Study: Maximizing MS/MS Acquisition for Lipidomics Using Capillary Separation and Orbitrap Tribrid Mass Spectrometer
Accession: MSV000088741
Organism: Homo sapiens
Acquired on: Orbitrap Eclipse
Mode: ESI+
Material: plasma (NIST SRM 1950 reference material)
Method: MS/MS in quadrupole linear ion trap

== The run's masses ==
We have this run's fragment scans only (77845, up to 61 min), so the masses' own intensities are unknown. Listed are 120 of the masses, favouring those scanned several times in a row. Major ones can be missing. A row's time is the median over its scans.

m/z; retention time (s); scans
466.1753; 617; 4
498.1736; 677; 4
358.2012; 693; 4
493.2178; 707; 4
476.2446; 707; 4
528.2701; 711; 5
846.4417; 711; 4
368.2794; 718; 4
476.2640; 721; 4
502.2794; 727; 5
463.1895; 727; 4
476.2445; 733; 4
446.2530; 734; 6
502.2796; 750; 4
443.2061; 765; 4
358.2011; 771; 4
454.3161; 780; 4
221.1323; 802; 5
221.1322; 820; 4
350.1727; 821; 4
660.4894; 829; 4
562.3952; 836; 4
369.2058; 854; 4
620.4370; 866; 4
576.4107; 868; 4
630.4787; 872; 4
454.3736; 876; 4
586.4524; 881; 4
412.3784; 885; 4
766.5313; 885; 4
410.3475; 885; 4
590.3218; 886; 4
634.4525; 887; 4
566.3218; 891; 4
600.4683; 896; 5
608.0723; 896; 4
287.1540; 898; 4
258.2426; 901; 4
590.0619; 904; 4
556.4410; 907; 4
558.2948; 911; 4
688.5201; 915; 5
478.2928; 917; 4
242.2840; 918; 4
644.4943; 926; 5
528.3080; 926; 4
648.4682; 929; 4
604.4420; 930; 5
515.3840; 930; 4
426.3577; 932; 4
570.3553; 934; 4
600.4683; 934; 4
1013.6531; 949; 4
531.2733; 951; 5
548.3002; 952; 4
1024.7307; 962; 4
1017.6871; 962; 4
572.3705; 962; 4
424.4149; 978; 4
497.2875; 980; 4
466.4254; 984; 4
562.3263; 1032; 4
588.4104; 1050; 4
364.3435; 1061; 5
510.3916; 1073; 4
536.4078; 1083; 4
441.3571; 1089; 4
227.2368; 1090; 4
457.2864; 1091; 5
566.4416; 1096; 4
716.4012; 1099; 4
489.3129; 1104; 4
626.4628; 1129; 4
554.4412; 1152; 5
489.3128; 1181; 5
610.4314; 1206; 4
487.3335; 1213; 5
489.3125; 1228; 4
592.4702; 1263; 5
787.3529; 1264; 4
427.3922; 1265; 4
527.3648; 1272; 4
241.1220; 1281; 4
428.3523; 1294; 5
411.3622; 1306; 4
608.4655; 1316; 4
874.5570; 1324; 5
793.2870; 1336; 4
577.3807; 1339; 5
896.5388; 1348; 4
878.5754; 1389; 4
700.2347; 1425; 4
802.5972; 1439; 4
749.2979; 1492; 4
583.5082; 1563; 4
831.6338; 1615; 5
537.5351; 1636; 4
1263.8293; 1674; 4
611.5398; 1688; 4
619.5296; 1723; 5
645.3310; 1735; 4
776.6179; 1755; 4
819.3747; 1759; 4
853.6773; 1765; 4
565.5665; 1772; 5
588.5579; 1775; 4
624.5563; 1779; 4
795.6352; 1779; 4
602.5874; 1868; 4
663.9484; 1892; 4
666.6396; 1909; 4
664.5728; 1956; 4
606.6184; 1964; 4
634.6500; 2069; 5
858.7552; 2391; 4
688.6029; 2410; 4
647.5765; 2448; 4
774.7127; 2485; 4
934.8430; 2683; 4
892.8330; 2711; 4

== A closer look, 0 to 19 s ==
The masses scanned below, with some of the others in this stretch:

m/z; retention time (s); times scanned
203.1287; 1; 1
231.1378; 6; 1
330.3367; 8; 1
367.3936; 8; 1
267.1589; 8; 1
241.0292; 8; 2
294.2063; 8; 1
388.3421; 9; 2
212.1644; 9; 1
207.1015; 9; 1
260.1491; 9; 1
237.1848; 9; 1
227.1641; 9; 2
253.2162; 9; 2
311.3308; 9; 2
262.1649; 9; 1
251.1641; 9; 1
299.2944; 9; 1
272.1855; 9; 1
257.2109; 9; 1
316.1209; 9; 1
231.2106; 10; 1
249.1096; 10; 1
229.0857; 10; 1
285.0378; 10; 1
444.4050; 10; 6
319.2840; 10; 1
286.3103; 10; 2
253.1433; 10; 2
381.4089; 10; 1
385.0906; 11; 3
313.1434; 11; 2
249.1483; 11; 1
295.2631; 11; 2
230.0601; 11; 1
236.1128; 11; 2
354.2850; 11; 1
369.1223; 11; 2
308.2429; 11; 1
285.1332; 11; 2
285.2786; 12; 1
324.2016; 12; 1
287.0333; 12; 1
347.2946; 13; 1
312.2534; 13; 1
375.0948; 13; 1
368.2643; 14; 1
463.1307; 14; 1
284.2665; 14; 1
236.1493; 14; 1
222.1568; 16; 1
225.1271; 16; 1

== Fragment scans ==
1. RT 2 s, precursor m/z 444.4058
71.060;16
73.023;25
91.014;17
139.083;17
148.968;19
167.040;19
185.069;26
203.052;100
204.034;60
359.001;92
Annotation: Best ion formula, uncertain: C26H54NO4+. A better scan would help confirm this. Some main peaks are unassigned, so the spectrum may be mixed.

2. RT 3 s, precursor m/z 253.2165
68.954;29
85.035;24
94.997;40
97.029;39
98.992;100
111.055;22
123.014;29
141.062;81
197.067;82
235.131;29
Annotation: Not annotated.

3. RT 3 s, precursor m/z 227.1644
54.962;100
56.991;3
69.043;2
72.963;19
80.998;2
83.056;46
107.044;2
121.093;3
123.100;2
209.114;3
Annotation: Ion formula C13H23O3+; adduct and structure open. A better scan would help confirm this. Some main peaks are unassigned, so the spectrum may be mixed.

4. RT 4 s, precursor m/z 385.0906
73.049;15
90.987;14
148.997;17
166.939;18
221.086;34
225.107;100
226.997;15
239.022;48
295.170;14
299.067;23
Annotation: Reads as siloxane background ion. A better scan would help confirm this. Confidence 0.93.

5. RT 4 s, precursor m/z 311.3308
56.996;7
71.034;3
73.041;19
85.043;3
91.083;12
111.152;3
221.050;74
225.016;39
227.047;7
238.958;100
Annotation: Reads as siloxane background ion. A better scan would help confirm this. Confidence 0.93.

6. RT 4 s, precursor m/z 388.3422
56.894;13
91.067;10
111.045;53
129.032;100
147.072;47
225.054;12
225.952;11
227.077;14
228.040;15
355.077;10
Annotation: Best ion formula, uncertain: C22H46NO4+.

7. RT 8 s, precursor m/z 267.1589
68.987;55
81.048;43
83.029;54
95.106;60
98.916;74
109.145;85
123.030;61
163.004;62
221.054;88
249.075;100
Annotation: Best ion formula, uncertain: C15H23O4+. This ion alone may not settle the call. Some main peaks are unassigned, so the spectrum may be mixed.

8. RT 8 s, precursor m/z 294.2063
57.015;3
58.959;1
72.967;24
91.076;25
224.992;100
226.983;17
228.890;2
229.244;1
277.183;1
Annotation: Best ion formula, uncertain: C17H28NO3+. Some main peaks are unassigned, so the spectrum may be mixed.

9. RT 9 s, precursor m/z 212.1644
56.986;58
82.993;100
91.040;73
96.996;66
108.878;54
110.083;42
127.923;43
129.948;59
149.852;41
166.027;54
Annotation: Best ion formula, uncertain: C12H22NO2+.

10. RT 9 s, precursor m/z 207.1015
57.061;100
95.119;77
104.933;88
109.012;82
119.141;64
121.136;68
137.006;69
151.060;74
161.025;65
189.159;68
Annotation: Best ion formula, uncertain: C12H15O3+. Some main peaks are unassigned, so the spectrum may be mixed.

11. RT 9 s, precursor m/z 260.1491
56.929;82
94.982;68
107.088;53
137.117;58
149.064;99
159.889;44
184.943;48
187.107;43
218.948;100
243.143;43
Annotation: Ion formula C12H22NO5+; adduct and structure open. A better scan would help confirm this. Some main peaks are unassigned, so the spectrum may be mixed.

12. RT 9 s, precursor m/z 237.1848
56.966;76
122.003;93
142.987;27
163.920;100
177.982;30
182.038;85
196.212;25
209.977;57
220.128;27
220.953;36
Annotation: Best ion formula, uncertain: C15H25O2+. Some main peaks are unassigned, so the spectrum may be mixed.

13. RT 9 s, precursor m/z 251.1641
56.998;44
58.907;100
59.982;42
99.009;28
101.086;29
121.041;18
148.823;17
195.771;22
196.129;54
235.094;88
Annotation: Best ion formula, uncertain: C15H23O3+. Some main peaks are unassigned, so the spectrum may be mixed.

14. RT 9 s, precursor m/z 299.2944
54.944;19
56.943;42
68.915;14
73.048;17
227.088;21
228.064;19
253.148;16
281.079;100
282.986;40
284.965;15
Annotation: Best ion formula, uncertain: C19H39O2+.

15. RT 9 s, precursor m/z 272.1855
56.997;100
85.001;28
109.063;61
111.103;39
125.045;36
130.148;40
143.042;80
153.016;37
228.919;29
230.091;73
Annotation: Best ion formula, uncertain: C14H26NO4+. Some main peaks are unassigned, so the spectrum may be mixed.

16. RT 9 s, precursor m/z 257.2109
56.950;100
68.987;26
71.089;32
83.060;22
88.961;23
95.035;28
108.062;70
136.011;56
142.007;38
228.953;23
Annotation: Unknown.

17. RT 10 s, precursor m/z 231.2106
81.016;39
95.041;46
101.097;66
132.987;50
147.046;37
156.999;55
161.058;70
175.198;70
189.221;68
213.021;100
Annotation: No annotation.

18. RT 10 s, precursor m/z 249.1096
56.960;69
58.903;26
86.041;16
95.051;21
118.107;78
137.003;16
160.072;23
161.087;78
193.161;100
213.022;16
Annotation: Best ion formula, uncertain: C12H18NaO4+. This ion alone may not settle the call. Some main peaks are unassigned, so the spectrum may be mixed.

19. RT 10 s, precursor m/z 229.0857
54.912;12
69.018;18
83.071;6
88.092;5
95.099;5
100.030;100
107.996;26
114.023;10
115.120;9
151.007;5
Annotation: Ranked ion formulas (unconfirmed): C14H13O3+ 0.16.

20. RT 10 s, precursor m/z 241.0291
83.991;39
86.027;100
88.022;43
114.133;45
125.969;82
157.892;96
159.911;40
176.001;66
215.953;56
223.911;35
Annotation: Unassigned.

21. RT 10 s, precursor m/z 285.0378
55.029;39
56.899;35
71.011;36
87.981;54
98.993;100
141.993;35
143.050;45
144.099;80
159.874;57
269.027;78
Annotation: Not annotated.

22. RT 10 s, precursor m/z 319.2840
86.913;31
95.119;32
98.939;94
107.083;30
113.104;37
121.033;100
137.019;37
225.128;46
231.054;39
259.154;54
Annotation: Unassigned.

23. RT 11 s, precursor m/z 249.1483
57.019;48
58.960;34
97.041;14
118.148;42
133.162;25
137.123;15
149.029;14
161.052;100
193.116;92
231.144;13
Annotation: Ion formula C15H21O3+; adduct and structure open. A better scan would help confirm this. Some main peaks are unassigned, so the spectrum may be mixed.

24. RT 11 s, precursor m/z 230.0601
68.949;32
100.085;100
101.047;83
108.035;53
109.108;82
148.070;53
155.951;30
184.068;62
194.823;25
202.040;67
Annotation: No annotation.

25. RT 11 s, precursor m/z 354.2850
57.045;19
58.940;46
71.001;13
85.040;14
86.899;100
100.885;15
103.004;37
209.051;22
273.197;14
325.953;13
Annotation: Unassigned.

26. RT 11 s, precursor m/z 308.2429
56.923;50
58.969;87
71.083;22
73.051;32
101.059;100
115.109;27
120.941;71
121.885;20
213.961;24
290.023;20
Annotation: Unknown.

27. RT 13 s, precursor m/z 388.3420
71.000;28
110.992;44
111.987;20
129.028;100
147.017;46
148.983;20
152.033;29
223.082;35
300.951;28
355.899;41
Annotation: Best ion formula, uncertain: C22H46NO4+. Some main peaks are unassigned, so the spectrum may be mixed.

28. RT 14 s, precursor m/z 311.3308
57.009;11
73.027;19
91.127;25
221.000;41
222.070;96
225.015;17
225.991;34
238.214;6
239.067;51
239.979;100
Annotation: Reads as siloxane background ion. A better scan would help confirm this. Confidence 0.93.

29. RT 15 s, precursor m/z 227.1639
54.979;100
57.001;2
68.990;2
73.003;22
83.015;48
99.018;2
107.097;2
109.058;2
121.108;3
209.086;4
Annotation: Ion formula C13H23O3+; adduct and structure open. A better scan would help confirm this. Some main peaks are unassigned, so the spectrum may be mixed.

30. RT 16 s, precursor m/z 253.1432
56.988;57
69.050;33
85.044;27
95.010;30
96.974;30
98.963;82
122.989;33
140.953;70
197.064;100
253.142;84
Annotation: No annotation.

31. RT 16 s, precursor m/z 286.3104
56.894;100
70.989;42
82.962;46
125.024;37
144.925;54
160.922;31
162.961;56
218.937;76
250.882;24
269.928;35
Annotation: Best ion formula, uncertain: C18H40NO+. Some main peaks are unassigned, so the spectrum may be mixed.

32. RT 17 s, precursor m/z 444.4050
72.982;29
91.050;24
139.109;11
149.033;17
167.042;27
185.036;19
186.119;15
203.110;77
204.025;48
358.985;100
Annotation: Ion formula C26H54NO4+; adduct and structure open. A better scan would help confirm this. Some main peaks are unassigned, so the spectrum may be mixed.

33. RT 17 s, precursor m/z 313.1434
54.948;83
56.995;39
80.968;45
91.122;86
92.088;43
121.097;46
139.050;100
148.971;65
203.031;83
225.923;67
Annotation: Not annotated.

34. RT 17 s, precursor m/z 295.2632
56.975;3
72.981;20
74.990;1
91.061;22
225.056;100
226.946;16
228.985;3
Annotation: Reads as siloxane background ion. A better scan would help confirm this. Confidence 0.93.

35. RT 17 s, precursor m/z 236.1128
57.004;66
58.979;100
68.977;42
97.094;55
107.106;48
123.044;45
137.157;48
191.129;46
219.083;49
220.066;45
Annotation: Not annotated.

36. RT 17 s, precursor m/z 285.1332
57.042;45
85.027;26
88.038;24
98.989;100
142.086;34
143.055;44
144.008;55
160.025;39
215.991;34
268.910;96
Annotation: Best ion formula, uncertain: C14H21O6+. This ion alone may not settle the call. Some main peaks are unassigned, so the spectrum may be mixed.

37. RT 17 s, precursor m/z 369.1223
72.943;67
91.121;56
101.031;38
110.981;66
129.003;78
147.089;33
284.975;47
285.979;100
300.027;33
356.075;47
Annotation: Unassigned.

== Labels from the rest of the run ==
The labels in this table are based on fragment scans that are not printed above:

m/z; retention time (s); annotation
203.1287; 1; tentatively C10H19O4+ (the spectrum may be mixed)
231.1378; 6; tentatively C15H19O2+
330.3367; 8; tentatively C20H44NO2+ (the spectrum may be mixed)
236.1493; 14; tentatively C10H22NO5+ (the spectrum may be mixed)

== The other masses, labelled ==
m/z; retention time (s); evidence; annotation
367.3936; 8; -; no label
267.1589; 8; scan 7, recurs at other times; tentatively C15H23O4+ (the spectrum may be mixed) (perhaps background, or a peak's tail)
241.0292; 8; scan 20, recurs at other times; no label (perhaps background, or a peak's tail)
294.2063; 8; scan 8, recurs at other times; tentatively C17H28NO3+ (the spectrum may be mixed) (perhaps background, or a peak's tail)
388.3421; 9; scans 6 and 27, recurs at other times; tentatively C22H46NO4+ (perhaps background, or a peak's tail)
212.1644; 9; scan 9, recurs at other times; tentatively C12H22NO2+ (perhaps background, or a peak's tail)
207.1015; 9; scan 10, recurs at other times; tentatively C12H15O3+ (the spectrum may be mixed) (perhaps background, or a peak's tail)
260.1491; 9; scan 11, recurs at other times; probably C12H22NO5+ (the spectrum may be mixed) (perhaps background, or a peak's tail)
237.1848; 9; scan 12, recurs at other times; tentatively C15H25O2+ (the spectrum may be mixed) (perhaps background, or a peak's tail)
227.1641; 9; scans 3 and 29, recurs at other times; probably C13H23O3+ (the spectrum may be mixed) (perhaps background, or a peak's tail)
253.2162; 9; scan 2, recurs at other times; no label (perhaps background, or a peak's tail)
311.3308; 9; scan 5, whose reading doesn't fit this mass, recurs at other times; no label (perhaps background, or a peak's tail)
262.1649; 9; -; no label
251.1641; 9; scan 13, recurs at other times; tentatively C15H23O3+ (the spectrum may be mixed) (perhaps background, or a peak's tail)
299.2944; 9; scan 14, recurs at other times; tentatively C19H39O2+ (perhaps background, or a peak's tail)
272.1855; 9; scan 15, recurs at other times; tentatively C14H26NO4+ (the spectrum may be mixed) (perhaps background, or a peak's tail)
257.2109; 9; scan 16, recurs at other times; no label (perhaps background, or a peak's tail)
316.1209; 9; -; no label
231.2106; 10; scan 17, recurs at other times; no label (perhaps background, or a peak's tail)
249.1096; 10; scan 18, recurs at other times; tentatively C12H18NaO4+ (the spectrum may be mixed) (perhaps background, or a peak's tail)
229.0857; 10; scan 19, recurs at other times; no label (perhaps background, or a peak's tail)
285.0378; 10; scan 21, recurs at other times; no label (perhaps background, or a peak's tail)
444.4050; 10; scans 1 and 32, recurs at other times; tentatively C26H54NO4+ (the spectrum may be mixed) (perhaps background, or a peak's tail)
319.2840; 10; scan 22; no label
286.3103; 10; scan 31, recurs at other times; tentatively C18H40NO+ (the spectrum may be mixed) (perhaps background, or a peak's tail)
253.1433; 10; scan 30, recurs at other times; no label (perhaps background, or a peak's tail)
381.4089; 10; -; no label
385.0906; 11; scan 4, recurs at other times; probably a siloxane background ion (perhaps background, or a peak's tail)
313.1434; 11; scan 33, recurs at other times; no label (perhaps background, or a peak's tail)
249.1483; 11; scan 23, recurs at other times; probably C15H21O3+ (the spectrum may be mixed) (perhaps background, or a peak's tail)
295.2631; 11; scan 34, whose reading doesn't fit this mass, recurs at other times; no label (perhaps background, or a peak's tail)
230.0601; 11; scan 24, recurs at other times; no label (perhaps background, or a peak's tail)
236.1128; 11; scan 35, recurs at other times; no label (perhaps background, or a peak's tail)
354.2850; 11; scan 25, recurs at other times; no label (perhaps background, or a peak's tail)
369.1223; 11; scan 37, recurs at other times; no label (perhaps background, or a peak's tail)
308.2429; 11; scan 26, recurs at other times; no label (perhaps background, or a peak's tail)
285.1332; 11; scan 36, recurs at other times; tentatively C14H21O6+ (the spectrum may be mixed) (perhaps background, or a peak's tail)
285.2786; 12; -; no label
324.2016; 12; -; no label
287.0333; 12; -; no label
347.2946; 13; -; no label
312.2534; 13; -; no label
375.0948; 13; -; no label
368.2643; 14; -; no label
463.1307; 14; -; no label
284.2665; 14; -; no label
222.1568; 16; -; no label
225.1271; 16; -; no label